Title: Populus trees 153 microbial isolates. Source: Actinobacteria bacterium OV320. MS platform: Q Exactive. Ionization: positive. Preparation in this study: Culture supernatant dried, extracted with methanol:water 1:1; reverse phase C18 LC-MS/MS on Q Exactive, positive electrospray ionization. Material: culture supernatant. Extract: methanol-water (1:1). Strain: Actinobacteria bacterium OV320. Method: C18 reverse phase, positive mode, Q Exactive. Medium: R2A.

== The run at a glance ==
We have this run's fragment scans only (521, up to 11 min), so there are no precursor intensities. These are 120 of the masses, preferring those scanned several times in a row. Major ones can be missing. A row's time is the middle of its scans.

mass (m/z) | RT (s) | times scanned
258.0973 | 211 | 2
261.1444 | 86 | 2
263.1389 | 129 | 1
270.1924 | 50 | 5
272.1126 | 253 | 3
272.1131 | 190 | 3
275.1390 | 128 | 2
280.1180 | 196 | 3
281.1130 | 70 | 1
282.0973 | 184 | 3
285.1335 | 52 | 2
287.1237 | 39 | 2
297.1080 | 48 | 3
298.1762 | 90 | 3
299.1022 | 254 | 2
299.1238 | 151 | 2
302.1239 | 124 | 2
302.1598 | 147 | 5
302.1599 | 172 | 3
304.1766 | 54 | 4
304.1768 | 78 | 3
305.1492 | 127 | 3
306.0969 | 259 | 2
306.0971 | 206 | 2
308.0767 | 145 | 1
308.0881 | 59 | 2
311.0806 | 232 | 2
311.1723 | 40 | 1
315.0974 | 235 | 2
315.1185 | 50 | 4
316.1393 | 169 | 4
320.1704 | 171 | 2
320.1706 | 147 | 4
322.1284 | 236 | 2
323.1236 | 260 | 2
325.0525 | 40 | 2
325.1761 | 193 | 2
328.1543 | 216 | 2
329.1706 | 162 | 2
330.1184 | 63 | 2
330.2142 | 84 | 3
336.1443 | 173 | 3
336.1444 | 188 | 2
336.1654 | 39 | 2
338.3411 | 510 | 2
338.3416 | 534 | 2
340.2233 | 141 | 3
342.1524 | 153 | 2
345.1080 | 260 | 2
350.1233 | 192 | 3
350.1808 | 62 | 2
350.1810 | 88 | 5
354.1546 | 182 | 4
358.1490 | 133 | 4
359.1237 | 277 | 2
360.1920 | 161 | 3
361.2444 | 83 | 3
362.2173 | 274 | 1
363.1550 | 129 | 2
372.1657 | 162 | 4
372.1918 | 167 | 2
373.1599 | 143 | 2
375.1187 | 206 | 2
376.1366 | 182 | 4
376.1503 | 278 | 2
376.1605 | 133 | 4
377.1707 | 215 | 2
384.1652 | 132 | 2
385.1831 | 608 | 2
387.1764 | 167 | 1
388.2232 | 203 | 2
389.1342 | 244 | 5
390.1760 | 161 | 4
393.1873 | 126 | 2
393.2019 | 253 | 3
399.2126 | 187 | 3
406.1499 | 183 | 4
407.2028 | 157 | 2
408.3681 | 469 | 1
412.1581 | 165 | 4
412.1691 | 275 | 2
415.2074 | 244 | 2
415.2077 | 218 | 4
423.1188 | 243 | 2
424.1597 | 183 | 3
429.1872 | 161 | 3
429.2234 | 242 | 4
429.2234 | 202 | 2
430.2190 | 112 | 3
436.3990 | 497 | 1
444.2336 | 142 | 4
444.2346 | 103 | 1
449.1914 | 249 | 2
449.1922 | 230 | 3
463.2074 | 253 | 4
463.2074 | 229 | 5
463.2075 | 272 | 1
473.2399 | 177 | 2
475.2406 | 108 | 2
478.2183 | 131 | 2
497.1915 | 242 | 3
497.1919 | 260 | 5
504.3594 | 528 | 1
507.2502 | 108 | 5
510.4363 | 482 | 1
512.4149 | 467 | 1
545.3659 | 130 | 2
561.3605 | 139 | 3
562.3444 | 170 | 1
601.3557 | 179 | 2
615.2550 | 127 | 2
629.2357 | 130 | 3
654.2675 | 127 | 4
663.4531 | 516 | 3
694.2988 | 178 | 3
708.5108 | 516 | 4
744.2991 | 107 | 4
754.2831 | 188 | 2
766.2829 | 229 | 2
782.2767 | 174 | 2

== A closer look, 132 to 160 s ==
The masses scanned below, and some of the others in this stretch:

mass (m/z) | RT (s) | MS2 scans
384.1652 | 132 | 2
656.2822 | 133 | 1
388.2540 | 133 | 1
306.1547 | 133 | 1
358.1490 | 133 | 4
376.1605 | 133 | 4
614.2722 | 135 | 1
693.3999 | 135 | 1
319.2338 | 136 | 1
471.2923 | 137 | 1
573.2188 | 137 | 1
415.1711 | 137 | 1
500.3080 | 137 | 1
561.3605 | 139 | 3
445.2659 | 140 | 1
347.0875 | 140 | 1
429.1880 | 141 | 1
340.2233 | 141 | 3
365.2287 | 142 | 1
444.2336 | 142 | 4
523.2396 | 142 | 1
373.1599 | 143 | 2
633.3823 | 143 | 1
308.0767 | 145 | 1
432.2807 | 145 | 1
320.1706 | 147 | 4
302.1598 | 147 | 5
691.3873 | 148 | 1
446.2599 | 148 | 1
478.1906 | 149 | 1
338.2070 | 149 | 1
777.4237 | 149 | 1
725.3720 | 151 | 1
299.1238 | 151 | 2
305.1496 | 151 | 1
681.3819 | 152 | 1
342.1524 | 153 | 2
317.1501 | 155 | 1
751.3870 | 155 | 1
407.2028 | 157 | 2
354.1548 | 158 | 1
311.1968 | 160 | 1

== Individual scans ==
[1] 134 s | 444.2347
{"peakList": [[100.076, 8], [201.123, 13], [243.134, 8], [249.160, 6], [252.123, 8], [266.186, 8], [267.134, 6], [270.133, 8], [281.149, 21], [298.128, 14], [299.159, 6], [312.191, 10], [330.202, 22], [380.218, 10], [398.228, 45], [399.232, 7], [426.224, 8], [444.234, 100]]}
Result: C20H34N3O8+; most likely C20H33N3O8 as [M+H]+. No structure assigned. Class: Carboxylic acids and derivatives.
Peak formulas, by exact mass: m/z 444.234 C20H34N3O8+ (precursor); m/z 426.224 C20H32N3O7+ (loss of H2O); m/z 398.228 C19H32N3O6+ (loss of CH2O2); m/z 380.218 C19H30N3O5+ (loss of CH2O2 + H2O); m/z 330.202 C15H28N3O5+; m/z 312.191 C15H26N3O4+; m/z 299.159 C14H23N2O5+; m/z 298.128 C14H20NO6+; m/z 281.149 C14H21N2O4+; m/z 270.133 C13H20NO5+; m/z 267.134 C13H19N2O4+; m/z 266.186 C14H24N3O2+; m/z 252.123 C13H18NO4+; m/z 249.160 C14H21N2O2+; m/z 243.134 C11H19N2O4+; m/z 201.123 C9H17N2O3+; m/z 100.076 C5H10NO+

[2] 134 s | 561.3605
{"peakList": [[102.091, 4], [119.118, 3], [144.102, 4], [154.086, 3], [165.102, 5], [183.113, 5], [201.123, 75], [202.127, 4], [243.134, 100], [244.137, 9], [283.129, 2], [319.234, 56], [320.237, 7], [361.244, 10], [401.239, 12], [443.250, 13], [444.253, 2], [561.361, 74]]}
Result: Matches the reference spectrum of deferoxamine. Formula C25H48N6O8, ion [M+H]+, structure CC(=O)N(O)CCCCCNC(=O)CCC(=O)N(O)CCCCCNC(=O)CCC(=O)N(O)CCCCCN.
Peak formulas, by exact mass: m/z 561.361 C25H49N6O8+ (precursor); m/z 443.250 C20H35N4O7+; m/z 401.239 C18H33N4O6+; m/z 361.244 C16H33N4O5+; m/z 319.234 C14H31N4O4+ (*N(O)CCCCCNC(=O)CCC(=O)N(O)CCCCCN); m/z 283.129 C13H19N2O5+; m/z 243.134 C11H19N2O4+ (*C(=O)CCC(=O)NCCCCCN(O)C(C)=O); m/z 201.123 C9H17N2O3+; m/z 183.113 C9H15N2O2+; m/z 165.102 C9H13N2O+; m/z 154.086 C8H12NO2+; m/z 144.102 C7H14NO2+ (*CCCCCN(O)C(C)=O); m/z 119.118 C5H15N2O+ (*N(O)CCCCCN); m/z 102.091 C5H12NO+

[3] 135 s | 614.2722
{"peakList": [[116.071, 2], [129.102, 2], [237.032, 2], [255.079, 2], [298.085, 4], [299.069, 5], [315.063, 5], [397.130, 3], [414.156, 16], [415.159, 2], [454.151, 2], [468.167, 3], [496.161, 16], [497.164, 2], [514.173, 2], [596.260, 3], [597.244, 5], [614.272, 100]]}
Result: Neutral losses: NH3 to 597.244, H2O to 596.260. Ranked ion formulas (unconfirmed): C29H37FN7O7+, score 0.74; C31H40N3O10+, score 0.21. Under C29H37FN7O7+: assigned product ions: 597.244 C29H34FN6O7+, 596.260 C29H35FN7O6+, 514.173 C24H25FN5O7+, 496.161 C24H23FN5O6+, 454.151 C22H21FN5O5+, 299.069 C13H8FN6O2+, 255.079 C12H8FN6+, 129.102 C6H13N2O+, 116.071 C5H10NO2+.

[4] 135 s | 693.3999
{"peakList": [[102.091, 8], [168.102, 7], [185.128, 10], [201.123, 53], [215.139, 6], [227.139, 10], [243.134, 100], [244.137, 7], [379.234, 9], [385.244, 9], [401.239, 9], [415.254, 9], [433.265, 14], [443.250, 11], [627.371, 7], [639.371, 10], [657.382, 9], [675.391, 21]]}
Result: C30H57N6O12+; most likely C30H56N6O12 as [M+H]+. No structure assigned.
Peak formulas, by exact mass: m/z 675.391 C30H55N6O11+ (loss of H2O); m/z 657.382 C30H53N6O10+ (loss of 2 H2O); m/z 639.371 C30H51N6O9+ (loss of 3 H2O); m/z 627.371 C29H51N6O9+; m/z 433.265 C19H37N4O7+; m/z 243.134 C11H19N2O4+; m/z 227.139 C11H19N2O3+; m/z 215.139 C10H19N2O3+; m/z 201.123 C9H17N2O3+; m/z 185.128 C9H17N2O2+; m/z 168.102 C9H14NO2+; m/z 102.091 C5H12NO+

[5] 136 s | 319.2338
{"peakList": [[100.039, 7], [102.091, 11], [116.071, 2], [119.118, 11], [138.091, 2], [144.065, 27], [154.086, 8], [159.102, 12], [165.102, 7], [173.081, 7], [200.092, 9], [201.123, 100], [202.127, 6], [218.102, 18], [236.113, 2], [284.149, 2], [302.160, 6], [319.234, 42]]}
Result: C14H31N4O4+; most likely C14H30N4O4 as [M+H]+. No structure assigned.
Possible structures for C14H30N4O4 [M+H]+ (probability): 0.15 NCCCCCN(O)C(=O)CCC(=O)NCCCCCNO (in silico); 0.06 NCCCCCN(O)C(=O)CCC(=O)N(O)CCCCCN (in silico); 0.79 something else
Peak formulas, by exact mass: m/z 319.234 C14H31N4O4+ (precursor); m/z 201.123 C9H17N2O3+; m/z 173.081 C8H13O4+; m/z 165.102 C9H13N2O+; m/z 159.102 C8H15O3+; m/z 154.086 C8H12NO2+; m/z 144.065 C6H10NO3+; m/z 119.118 C5H15N2O+; m/z 102.091 C5H12NO+; m/z 100.039 C4H6NO2+

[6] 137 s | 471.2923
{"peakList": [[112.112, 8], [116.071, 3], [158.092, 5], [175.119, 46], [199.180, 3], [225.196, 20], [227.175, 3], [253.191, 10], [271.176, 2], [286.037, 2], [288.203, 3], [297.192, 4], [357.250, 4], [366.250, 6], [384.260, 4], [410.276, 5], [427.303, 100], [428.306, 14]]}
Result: Best ion formula, uncertain: C20H43N2O10+. Another ion of the same compound would help confirm this.
Peak formulas, by exact mass: m/z 427.303 C19H43N2O8+ (loss of CO2); m/z 410.276 C19H40NO8+ (loss of CH3NO2); m/z 366.250 C17H36NO7+; m/z 253.191 C14H25N2O2+; m/z 225.196 C13H25N2O+; m/z 112.112 C7H14N+

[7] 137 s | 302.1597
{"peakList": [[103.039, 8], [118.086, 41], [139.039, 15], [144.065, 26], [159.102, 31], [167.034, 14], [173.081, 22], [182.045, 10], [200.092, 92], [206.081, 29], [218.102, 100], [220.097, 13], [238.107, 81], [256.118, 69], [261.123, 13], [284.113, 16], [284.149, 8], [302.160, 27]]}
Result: Best ion formula, uncertain: C14H24NO6+. This scan alone may not settle the call.
Peak formulas, by exact mass: m/z 302.160 C14H24NO6+ (precursor); m/z 284.149 C14H22NO5+ (loss of H2O); m/z 256.118 C12H18NO5+ (loss of C2H6O); m/z 238.107 C12H16NO4+; m/z 220.097 C12H14NO3+; m/z 218.102 C9H16NO5+ (loss of C5H8O); m/z 206.081 C11H12NO3+; m/z 200.092 C9H14NO4+; m/z 173.081 C8H13O4+; m/z 159.102 C8H15O3+; m/z 144.065 C6H10NO3+; m/z 139.039 C7H7O3+; m/z 118.086 C5H12NO2+; m/z 103.039 C4H7O3+

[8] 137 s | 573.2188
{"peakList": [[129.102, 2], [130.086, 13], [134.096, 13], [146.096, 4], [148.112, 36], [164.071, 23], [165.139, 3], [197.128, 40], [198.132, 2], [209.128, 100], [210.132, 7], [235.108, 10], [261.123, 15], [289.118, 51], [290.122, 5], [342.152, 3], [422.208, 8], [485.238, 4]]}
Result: By mass alone: 148.112 C10H14N+, 134.096 C9H12N+, 130.086 C6H12NO2+. Ranked ion formulas (unconfirmed): C27H33N4O10+, score 0.10.

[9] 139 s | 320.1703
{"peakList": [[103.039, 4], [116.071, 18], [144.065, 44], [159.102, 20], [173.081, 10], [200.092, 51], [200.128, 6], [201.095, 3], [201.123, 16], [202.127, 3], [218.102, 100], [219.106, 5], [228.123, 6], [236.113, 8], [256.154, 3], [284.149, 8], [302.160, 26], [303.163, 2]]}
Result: C14H26NO7+; most likely C14H25NO7 as [M+H]+. No structure assigned. Class: Carboxylic acids and derivatives.
Peak formulas, by exact mass: m/z 302.160 C14H24NO6+ (loss of H2O); m/z 284.149 C14H22NO5+ (loss of 2 H2O); m/z 236.113 C9H18NO6+ (loss of C5H8O); m/z 228.123 C11H18NO4+ (loss of C3H8O3); m/z 218.102 C9H16NO5+; m/z 200.128 C10H18NO3+; m/z 200.092 C9H14NO4+; m/z 173.081 C8H13O4+; m/z 159.102 C8H15O3+; m/z 144.065 C6H10NO3+; m/z 116.071 C5H10NO2+

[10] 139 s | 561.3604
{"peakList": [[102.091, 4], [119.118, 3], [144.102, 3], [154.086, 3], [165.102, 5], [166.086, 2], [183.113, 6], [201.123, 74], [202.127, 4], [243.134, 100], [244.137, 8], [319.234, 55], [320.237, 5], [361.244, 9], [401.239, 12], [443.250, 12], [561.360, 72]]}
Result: deferoxamine, C25H48N6O8, [M+H]+, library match (level 2). SMILES CC(=O)N(O)CCCCCNC(=O)CCC(=O)N(O)CCCCCNC(=O)CCC(=O)N(O)CCCCCN. Class: Organic acids and derivatives > Carboxylic acids and derivatives.
Peak formulas, by exact mass: m/z 561.360 C25H49N6O8+ (precursor); m/z 443.250 C20H35N4O7+; m/z 401.239 C18H33N4O6+; m/z 361.244 C16H33N4O5+; m/z 319.234 C14H31N4O4+ (*N(O)CCCCCNC(=O)CCC(=O)N(O)CCCCCN); m/z 243.134 C11H19N2O4+ (*C(=O)CCC(=O)NCCCCCN(O)C(C)=O); m/z 201.123 C9H17N2O3+; m/z 183.113 C9H15N2O2+; m/z 166.086 C9H12NO2+; m/z 165.102 C9H13N2O+; m/z 154.086 C8H12NO2+; m/z 144.102 C7H14NO2+ (*CCCCCN(O)C(C)=O); m/z 119.118 C5H15N2O+ (*N(O)CCCCCN); m/z 102.091 C5H12NO+

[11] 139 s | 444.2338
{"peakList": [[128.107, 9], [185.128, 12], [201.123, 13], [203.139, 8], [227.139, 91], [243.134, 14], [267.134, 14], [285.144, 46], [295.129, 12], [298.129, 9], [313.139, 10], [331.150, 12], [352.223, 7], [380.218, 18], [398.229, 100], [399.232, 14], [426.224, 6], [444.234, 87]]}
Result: Best ion formula, uncertain: C20H34N3O8+.
Peak formulas, by exact mass: m/z 444.234 C20H34N3O8+ (precursor); m/z 426.224 C20H32N3O7+ (loss of H2O); m/z 398.229 C19H32N3O6+ (loss of CH2O2); m/z 380.218 C19H30N3O5+ (loss of CH2O2 + H2O); m/z 352.223 C18H30N3O4+ (loss of C2H4O4); m/z 331.150 C14H23N2O7+; m/z 313.139 C14H21N2O6+; m/z 298.129 C14H20NO6+; m/z 295.129 C14H19N2O5+; m/z 285.144 C13H21N2O5+; m/z 267.134 C13H19N2O4+; m/z 243.134 C11H19N2O4+; m/z 227.139 C11H19N2O3+; m/z 203.139 C9H19N2O3+; m/z 201.123 C9H17N2O3+; m/z 185.128 C9H17N2O2+; m/z 128.107 C7H14NO+

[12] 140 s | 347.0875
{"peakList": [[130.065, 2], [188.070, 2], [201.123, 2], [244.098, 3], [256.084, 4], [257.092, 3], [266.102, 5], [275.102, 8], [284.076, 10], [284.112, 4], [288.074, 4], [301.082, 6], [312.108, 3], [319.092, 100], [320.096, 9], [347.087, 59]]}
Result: Best ion formula, uncertain: C16H15N2O7+.
Peak formulas, by exact mass: m/z 347.087 C16H15N2O7+ (precursor); m/z 319.092 C15H15N2O6+ (loss of CO); m/z 301.082 C15H13N2O5+ (loss of CH2O2); m/z 275.102 C14H15N2O4+ (loss of C2O3)

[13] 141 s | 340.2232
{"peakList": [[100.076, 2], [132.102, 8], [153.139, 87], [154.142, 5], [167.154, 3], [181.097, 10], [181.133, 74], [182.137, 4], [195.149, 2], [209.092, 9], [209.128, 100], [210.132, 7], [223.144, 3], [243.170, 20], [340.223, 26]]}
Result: C17H30N3O4+; most likely C17H29N3O4 as [M+H]+. No structure assigned.
Peak formulas, by exact mass: m/z 340.223 C17H30N3O4+ (precursor); m/z 243.170 C12H23N2O3+ (loss of C5H7NO); m/z 209.128 C11H17N2O2+; m/z 209.092 C10H13N2O3+; m/z 181.133 C10H17N2O+; m/z 181.097 C9H13N2O2+; m/z 153.139 C9H17N2+; m/z 132.102 C6H14NO2+

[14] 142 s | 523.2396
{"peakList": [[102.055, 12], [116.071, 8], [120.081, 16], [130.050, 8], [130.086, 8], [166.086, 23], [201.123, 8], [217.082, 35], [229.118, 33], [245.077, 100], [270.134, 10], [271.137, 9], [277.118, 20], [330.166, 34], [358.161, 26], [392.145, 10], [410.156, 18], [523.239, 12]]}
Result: C24H35N4O9+; most likely C24H34N4O9 as [M+H]+. No structure assigned.
Peak formulas, by exact mass: m/z 523.239 C24H35N4O9+ (precursor); m/z 410.156 C18H24N3O8+; m/z 392.145 C18H22N3O7+; m/z 358.161 C15H24N3O7+; m/z 330.166 C14H24N3O6+; m/z 277.118 C14H17N2O4+; m/z 270.134 C13H20NO5+; m/z 245.077 C9H13N2O6+; m/z 229.118 C10H17N2O4+; m/z 217.082 C8H13N2O5+; m/z 201.123 C9H17N2O3+; m/z 166.086 C9H12NO2+; m/z 130.086 C6H12NO2+; m/z 130.050 C5H8NO3+; m/z 120.081 C8H10N+; m/z 116.071 C5H10NO2+; m/z 102.055 C4H8NO2+

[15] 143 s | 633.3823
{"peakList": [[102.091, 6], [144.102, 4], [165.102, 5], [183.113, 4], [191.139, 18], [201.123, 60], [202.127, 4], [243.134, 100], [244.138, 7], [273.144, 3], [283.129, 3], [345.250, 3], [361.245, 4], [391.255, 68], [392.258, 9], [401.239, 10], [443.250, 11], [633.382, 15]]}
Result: C28H53N6O10+; most likely C28H52N6O10 as [M+H]+. No structure assigned.
Possible structures for C28H52N6O10 [M+H]+ (probability): 0.20 CC(=O)N(O)CCCCCNC(=O)CCC(=O)N(O)CCCCCNC(=O)CCC(=O)N(O)CCCCCNC(=O)C(C)O (in silico); 0.80 something else
Peak formulas, by exact mass: m/z 633.382 C28H53N6O10+ (precursor); m/z 443.250 C20H35N4O7+; m/z 391.255 C17H35N4O6+; m/z 361.245 C16H33N4O5+; m/z 243.134 C11H19N2O4+; m/z 201.123 C9H17N2O3+; m/z 191.139 C8H19N2O3+; m/z 183.113 C9H15N2O2+; m/z 165.102 C9H13N2O+; m/z 102.091 C5H12NO+

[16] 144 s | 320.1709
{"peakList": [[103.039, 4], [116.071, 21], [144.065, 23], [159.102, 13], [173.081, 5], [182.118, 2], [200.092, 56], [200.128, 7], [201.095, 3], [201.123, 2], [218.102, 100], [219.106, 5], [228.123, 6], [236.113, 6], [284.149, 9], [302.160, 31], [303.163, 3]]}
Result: C14H26NO7+; most likely C14H25NO7 as [M+H]+. No structure assigned. Class: Carboxylic acids and derivatives.
Peak formulas, by exact mass: m/z 302.160 C14H24NO6+ (loss of H2O); m/z 284.149 C14H22NO5+ (loss of 2 H2O); m/z 236.113 C9H18NO6+ (loss of C5H8O); m/z 228.123 C11H18NO4+ (loss of C3H8O3); m/z 218.102 C9H16NO5+; m/z 200.128 C10H18NO3+; m/z 200.092 C9H14NO4+; m/z 173.081 C8H13O4+; m/z 159.102 C8H15O3+; m/z 144.065 C6H10NO3+; m/z 116.071 C5H10NO2+; m/z 103.039 C4H7O3+

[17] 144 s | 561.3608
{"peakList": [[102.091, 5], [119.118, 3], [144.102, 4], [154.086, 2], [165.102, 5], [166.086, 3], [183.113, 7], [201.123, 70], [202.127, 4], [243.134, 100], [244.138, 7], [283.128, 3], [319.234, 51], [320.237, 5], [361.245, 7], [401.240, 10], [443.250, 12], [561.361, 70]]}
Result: C25H48N6O8, seen as [M+H]+. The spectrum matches deferoxamine, CC(=O)N(O)CCCCCNC(=O)CCC(=O)N(O)CCCCCNC(=O)CCC(=O)N(O)CCCCCN (MSI level 2).
Peak formulas, by exact mass: m/z 561.361 C25H49N6O8+ (precursor); m/z 443.250 C20H35N4O7+; m/z 401.240 C18H33N4O6+; m/z 361.245 C16H33N4O5+; m/z 319.234 C14H31N4O4+ (*N(O)CCCCCNC(=O)CCC(=O)N(O)CCCCCN); m/z 283.128 C13H19N2O5+; m/z 243.134 C11H19N2O4+ (*C(=O)CCC(=O)NCCCCCN(O)C(C)=O); m/z 201.123 C9H17N2O3+; m/z 183.113 C9H15N2O2+; m/z 166.086 C9H12NO2+; m/z 165.102 C9H13N2O+; m/z 154.086 C8H12NO2+; m/z 144.102 C7H14NO2+ (*CCCCCN(O)C(C)=O); m/z 119.118 C5H15N2O+ (*N(O)CCCCCN); m/z 102.091 C5H12NO+

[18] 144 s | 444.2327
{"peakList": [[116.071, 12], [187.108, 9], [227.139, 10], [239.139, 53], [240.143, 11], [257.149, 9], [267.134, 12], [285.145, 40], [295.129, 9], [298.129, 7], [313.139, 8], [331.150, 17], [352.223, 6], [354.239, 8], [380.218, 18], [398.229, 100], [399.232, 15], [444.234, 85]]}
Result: C20H34N3O8+; most likely C20H33N3O8 as [M+H]+. No structure assigned. Class: Carboxylic acids and derivatives.
Peak formulas, by exact mass: m/z 444.234 C20H34N3O8+ (precursor); m/z 398.229 C19H32N3O6+ (loss of CH2O2); m/z 380.218 C19H30N3O5+ (loss of CH2O2 + H2O); m/z 354.239 C18H32N3O4+ (loss of C2H2O4); m/z 352.223 C18H30N3O4+ (loss of C2H4O4); m/z 331.150 C14H23N2O7+; m/z 313.139 C14H21N2O6+; m/z 298.129 C14H20NO6+; m/z 295.129 C14H19N2O5+; m/z 285.145 C13H21N2O5+; m/z 267.134 C13H19N2O4+; m/z 257.149 C12H21N2O4+; m/z 239.139 C12H19N2O3+; m/z 227.139 C11H19N2O3+; m/z 187.108 C8H15N2O3+; m/z 116.071 C5H10NO2+

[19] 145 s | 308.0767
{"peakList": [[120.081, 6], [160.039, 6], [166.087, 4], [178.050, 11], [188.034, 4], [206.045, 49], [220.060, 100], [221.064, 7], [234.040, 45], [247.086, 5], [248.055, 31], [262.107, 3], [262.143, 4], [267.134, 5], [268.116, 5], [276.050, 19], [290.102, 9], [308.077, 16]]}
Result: C14H14NO7+; most likely C14H13NO7 as [M+H]+. No structure assigned.
Peak formulas, by exact mass: m/z 308.077 C14H14NO7+ (precursor); m/z 276.050 C13H10NO6+ (loss of CH4O); m/z 248.055 C12H10NO5+ (loss of C2H4O2); m/z 234.040 C11H8NO5+ (loss of C3H6O2); m/z 220.060 C11H10NO4+ (loss of C3H4O3); m/z 206.045 C10H8NO4+; m/z 188.034 C10H6NO3+; m/z 178.050 C9H8NO3+; m/z 160.039 C9H6NO2+; m/z 120.081 C8H10N+

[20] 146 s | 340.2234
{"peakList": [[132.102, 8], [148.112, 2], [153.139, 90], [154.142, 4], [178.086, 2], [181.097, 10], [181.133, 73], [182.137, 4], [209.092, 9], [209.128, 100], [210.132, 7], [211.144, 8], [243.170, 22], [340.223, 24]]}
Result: C17H30N3O4+; most likely C17H29N3O4 as [M+H]+. No structure assigned.
Peak formulas, by exact mass: m/z 340.223 C17H30N3O4+ (precursor); m/z 243.170 C12H23N2O3+ (loss of C5H7NO); m/z 211.144 C11H19N2O2+; m/z 209.128 C11H17N2O2+; m/z 209.092 C10H13N2O3+; m/z 181.133 C10H17N2O+; m/z 181.097 C9H13N2O2+; m/z 153.139 C9H17N2+; m/z 132.102 C6H14NO2+

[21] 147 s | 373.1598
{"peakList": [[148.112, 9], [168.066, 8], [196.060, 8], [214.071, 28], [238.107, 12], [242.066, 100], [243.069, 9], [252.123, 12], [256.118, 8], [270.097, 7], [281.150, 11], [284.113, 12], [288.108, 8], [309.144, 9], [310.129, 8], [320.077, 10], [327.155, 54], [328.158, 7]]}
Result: C16H25N2O8+; most likely C16H24N2O8 as [M+H]+. No structure assigned. Class: Carboxylic acids and derivatives.
Peak formulas, by exact mass: m/z 327.155 C15H23N2O6+ (loss of CH2O2); m/z 310.129 C15H20NO6+ (loss of CH5NO2); m/z 309.144 C15H21N2O5+ (loss of CH2O2 + H2O); m/z 288.108 C12H18NO7+ (loss of C4H7NO); m/z 284.113 C13H18NO6+ (loss of C3H7NO2); m/z 281.150 C14H21N2O4+ (loss of C2H4O4); m/z 270.097 C12H16NO6+; m/z 256.118 C12H18NO5+; m/z 252.123 C13H18NO4+; m/z 242.066 C10H12NO6+; m/z 238.107 C12H16NO4+; m/z 214.071 C9H12NO5+; m/z 196.060 C9H10NO4+; m/z 168.066 C8H10NO3+; m/z 148.112 C10H14N+

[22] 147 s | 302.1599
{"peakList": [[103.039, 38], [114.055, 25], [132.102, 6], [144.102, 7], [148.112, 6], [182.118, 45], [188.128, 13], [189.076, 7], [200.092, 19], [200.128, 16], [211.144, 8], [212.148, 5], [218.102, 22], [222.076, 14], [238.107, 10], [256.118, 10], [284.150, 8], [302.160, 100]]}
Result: Elutes with scan 9, and together they fit one molecule, C14H25NO7, as [M+H]+ there and [M+H-H2O]+ here. The ion is then C14H24NO6+.
Peak formulas, by exact mass: m/z 302.160 C14H24NO6+ (precursor); m/z 284.150 C14H22NO5+ (loss of H2O); m/z 256.118 C12H18NO5+ (loss of C2H6O); m/z 238.107 C12H16NO4+; m/z 222.076 C11H12NO4+; m/z 218.102 C9H16NO5+ (loss of C5H8O); m/z 200.128 C10H18NO3+; m/z 200.092 C9H14NO4+; m/z 189.076 C8H13O5+; m/z 188.128 C9H18NO3+; m/z 182.118 C10H16NO2+; m/z 148.112 C10H14N+; m/z 144.102 C7H14NO2+; m/z 132.102 C6H14NO2+; m/z 114.055 C5H8NO2+; m/z 103.039 C4H7O3+

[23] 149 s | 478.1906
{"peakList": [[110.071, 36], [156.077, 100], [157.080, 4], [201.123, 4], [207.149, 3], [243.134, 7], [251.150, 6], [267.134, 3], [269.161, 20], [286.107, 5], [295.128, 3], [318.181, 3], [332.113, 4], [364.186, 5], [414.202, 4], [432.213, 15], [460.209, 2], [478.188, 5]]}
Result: By mass alone: 156.077 C6H10N3O2+, 110.071 C5H8N3+.

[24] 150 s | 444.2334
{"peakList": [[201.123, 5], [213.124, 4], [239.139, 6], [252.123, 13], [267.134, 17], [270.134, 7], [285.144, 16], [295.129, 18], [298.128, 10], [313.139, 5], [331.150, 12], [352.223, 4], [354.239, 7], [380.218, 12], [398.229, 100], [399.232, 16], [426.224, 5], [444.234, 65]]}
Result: C20H34N3O8+; most likely C20H33N3O8 as [M+H]+. No structure assigned. Class: Carboxylic acids and derivatives.
Peak formulas, by exact mass: m/z 444.234 C20H34N3O8+ (precursor); m/z 426.224 C20H32N3O7+ (loss of H2O); m/z 398.229 C19H32N3O6+ (loss of CH2O2); m/z 380.218 C19H30N3O5+ (loss of CH2O2 + H2O); m/z 354.239 C18H32N3O4+ (loss of C2H2O4); m/z 331.150 C14H23N2O7+; m/z 313.139 C14H21N2O6+; m/z 298.128 C14H20NO6+; m/z 295.129 C14H19N2O5+; m/z 285.144 C13H21N2O5+; m/z 270.134 C13H20NO5+; m/z 267.134 C13H19N2O4+; m/z 252.123 C13H18NO4+; m/z 239.139 C12H19N2O3+; m/z 213.124 C10H17N2O3+; m/z 201.123 C9H17N2O3+

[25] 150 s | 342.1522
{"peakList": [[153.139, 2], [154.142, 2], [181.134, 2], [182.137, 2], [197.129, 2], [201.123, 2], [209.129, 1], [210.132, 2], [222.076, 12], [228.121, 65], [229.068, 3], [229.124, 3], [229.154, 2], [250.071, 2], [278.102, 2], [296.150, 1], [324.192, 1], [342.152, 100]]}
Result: C14H25NNaO7+; most likely C14H25NO7 as [M+Na]+. No structure assigned. Class: Carboxylic acids and derivatives. Another ion of the same compound would help confirm this.
Peak formulas, by exact mass: m/z 342.152 C14H25NNaO7+ (precursor); m/z 229.068 C8H14NaO6+; m/z 228.121 C9H19NNaO4+; m/z 222.076 C11H12NO4+

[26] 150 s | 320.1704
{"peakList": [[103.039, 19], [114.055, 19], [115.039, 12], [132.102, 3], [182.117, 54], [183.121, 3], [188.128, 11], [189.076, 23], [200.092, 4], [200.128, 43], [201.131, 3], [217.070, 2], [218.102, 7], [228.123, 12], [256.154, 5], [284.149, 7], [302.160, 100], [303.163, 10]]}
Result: C14H26NO7+; most likely C14H25NO7 as [M+H]+. No structure assigned.
Peak formulas, by exact mass: m/z 302.160 C14H24NO6+ (loss of H2O); m/z 284.149 C14H22NO5+ (loss of 2 H2O); m/z 256.154 C13H22NO4+ (loss of CH2O2 + H2O); m/z 228.123 C11H18NO4+ (loss of C3H8O3); m/z 218.102 C9H16NO5+; m/z 200.128 C10H18NO3+; m/z 200.092 C9H14NO4+; m/z 189.076 C8H13O5+; m/z 188.128 C9H18NO3+; m/z 182.117 C10H16NO2+; m/z 115.039 C5H7O3+; m/z 114.055 C5H8NO2+; m/z 103.039 C4H7O3+

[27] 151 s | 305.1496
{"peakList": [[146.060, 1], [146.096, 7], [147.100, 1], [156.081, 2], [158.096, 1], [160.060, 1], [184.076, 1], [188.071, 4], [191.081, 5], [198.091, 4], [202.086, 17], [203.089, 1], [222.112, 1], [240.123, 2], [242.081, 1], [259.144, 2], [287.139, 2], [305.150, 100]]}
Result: C16H21N2O4+; most likely C16H20N2O4 as [M+H]+. No structure assigned.
Peak formulas, by exact mass: m/z 305.150 C16H21N2O4+ (precursor); m/z 287.139 C16H19N2O3+ (loss of H2O); m/z 259.144 C15H19N2O2+ (loss of CH2O2); m/z 242.081 C14H12NO3+; m/z 240.123 C12H18NO4+ (loss of C4H3N); m/z 222.112 C12H16NO3+ (loss of C4H5NO); m/z 202.086 C12H12NO2+; m/z 198.091 C13H12NO+; m/z 191.081 C10H11N2O2+; m/z 188.071 C11H10NO2+; m/z 184.076 C12H10NO+; m/z 160.060 C6H10NO4+; m/z 158.096 C11H12N+; m/z 156.081 C11H10N+; m/z 146.096 C10H12N+; m/z 146.060 C9H8NO+

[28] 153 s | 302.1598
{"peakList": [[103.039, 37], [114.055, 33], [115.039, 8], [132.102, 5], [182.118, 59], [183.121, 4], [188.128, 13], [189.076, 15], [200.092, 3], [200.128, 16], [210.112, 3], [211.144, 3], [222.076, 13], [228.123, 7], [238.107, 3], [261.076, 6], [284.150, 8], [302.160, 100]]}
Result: This mass peaks at the same time as that of scan 9, and the two masses fit one molecule, C14H25NO7, as [M+H]+ there and [M+H-H2O]+ here. That would make the ion C14H24NO6+.
Peak formulas, by exact mass: m/z 302.160 C14H24NO6+ (precursor); m/z 284.150 C14H22NO5+ (loss of H2O); m/z 238.107 C12H16NO4+; m/z 228.123 C11H18NO4+ (loss of C3H6O2); m/z 222.076 C11H12NO4+; m/z 210.112 C11H16NO3+ (loss of C3H8O3); m/z 200.128 C10H18NO3+; m/z 200.092 C9H14NO4+; m/z 189.076 C8H13O5+; m/z 188.128 C9H18NO3+; m/z 182.118 C10H16NO2+; m/z 132.102 C6H14NO2+; m/z 115.039 C5H7O3+; m/z 114.055 C5H8NO2+; m/z 103.039 C4H7O3+

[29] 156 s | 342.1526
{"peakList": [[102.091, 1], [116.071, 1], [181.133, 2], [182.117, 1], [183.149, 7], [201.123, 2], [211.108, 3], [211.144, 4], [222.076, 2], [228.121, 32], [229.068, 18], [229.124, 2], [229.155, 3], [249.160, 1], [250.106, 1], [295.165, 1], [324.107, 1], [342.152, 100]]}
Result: C14H25NNaO7+; most likely C14H25NO7 as [M+Na]+. No structure assigned. Class: Carboxylic acids and derivatives. Another ion of the same compound would help confirm this.
Peak formulas, by exact mass: m/z 342.152 C14H25NNaO7+ (precursor); m/z 229.068 C8H14NaO6+; m/z 228.121 C9H19NNaO4+; m/z 222.076 C11H12NO4+; m/z 116.071 C5H10NO2+

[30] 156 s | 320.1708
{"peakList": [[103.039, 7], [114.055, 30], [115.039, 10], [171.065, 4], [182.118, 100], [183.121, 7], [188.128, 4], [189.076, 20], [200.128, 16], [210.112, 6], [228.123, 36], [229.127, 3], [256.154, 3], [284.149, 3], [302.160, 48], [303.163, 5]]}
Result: C14H26NO7+; most likely C14H25NO7 as [M+H]+. No structure assigned. Class: Carboxylic acids and derivatives.
Peak formulas, by exact mass: m/z 302.160 C14H24NO6+ (loss of H2O); m/z 228.123 C11H18NO4+ (loss of C3H8O3); m/z 210.112 C11H16NO3+; m/z 200.128 C10H18NO3+; m/z 189.076 C8H13O5+; m/z 182.118 C10H16NO2+; m/z 115.039 C5H7O3+; m/z 114.055 C5H8NO2+; m/z 103.039 C4H7O3+

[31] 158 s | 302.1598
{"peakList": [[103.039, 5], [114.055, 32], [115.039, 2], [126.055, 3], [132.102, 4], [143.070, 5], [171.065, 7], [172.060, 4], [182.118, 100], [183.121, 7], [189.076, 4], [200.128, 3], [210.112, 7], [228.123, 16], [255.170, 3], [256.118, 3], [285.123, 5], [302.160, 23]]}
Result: This mass peaks at the same time as that of scan 9, and the two masses fit one molecule, C14H25NO7, as [M+H]+ there and [M+H-H2O]+ here. That would make the ion C14H24NO6+.
Peak formulas, by exact mass: m/z 302.160 C14H24NO6+ (precursor); m/z 228.123 C11H18NO4+ (loss of C3H6O2); m/z 210.112 C11H16NO3+ (loss of C3H8O3); m/z 182.118 C10H16NO2+; m/z 172.060 C7H10NO4+; m/z 171.065 C8H11O4+; m/z 143.070 C7H11O3+; m/z 114.055 C5H8NO2+; m/z 103.039 C4H7O3+

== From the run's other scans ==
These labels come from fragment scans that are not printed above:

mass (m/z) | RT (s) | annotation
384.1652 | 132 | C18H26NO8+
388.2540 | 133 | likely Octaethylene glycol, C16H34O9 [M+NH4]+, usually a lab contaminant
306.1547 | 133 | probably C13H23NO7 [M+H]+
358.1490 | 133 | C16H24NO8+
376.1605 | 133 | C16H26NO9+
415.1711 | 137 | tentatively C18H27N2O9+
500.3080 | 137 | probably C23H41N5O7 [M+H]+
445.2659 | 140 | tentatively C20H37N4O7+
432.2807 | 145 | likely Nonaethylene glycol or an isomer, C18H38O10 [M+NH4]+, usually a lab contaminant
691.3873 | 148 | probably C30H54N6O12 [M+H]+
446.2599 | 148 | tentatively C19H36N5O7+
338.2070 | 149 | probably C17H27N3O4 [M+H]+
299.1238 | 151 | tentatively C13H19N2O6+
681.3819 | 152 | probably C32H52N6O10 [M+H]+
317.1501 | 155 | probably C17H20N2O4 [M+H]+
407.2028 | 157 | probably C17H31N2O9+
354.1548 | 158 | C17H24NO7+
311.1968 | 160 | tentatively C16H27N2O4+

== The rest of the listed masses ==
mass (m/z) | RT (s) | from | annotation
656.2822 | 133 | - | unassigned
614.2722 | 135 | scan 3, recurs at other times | unassigned (perhaps background, or a peak's tail)
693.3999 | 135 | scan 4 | probably C30H56N6O12 [M+H]+
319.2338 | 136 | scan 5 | probably C14H30N4O4 [M+H]+
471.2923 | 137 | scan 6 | tentatively C20H43N2O10+
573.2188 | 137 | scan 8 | unassigned
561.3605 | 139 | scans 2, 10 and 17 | putatively deferoxamine, C25H48N6O8 [M+H]+
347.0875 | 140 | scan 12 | tentatively C16H15N2O7+
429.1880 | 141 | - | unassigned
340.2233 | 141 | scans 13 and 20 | probably C17H29N3O4 [M+H]+
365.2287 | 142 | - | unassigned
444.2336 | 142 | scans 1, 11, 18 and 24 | probably C20H33N3O8 [M+H]+
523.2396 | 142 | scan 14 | probably C24H34N4O9 [M+H]+
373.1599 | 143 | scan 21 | probably C16H24N2O8 [M+H]+
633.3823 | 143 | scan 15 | probably C28H52N6O10 [M+H]+
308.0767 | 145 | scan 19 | probably C14H13NO7 [M+H]+
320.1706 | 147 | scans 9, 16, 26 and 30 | probably C14H25NO7 [M+H]+
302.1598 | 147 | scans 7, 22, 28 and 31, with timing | probably [M+H-H2O]+ of the molecule that gives 320.1706 (C14H25NO7)
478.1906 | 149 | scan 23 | unassigned
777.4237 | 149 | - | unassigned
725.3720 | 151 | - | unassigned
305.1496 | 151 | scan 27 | probably C16H20N2O4 [M+H]+
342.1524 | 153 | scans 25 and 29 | probably C14H25NO7 [M+Na]+
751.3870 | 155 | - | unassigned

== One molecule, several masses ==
- At 147 s, 2 masses probably come from one molecule, C14H25NO7: 320.1706 [M+H]+ and 302.1598 [M+H-H2O]+.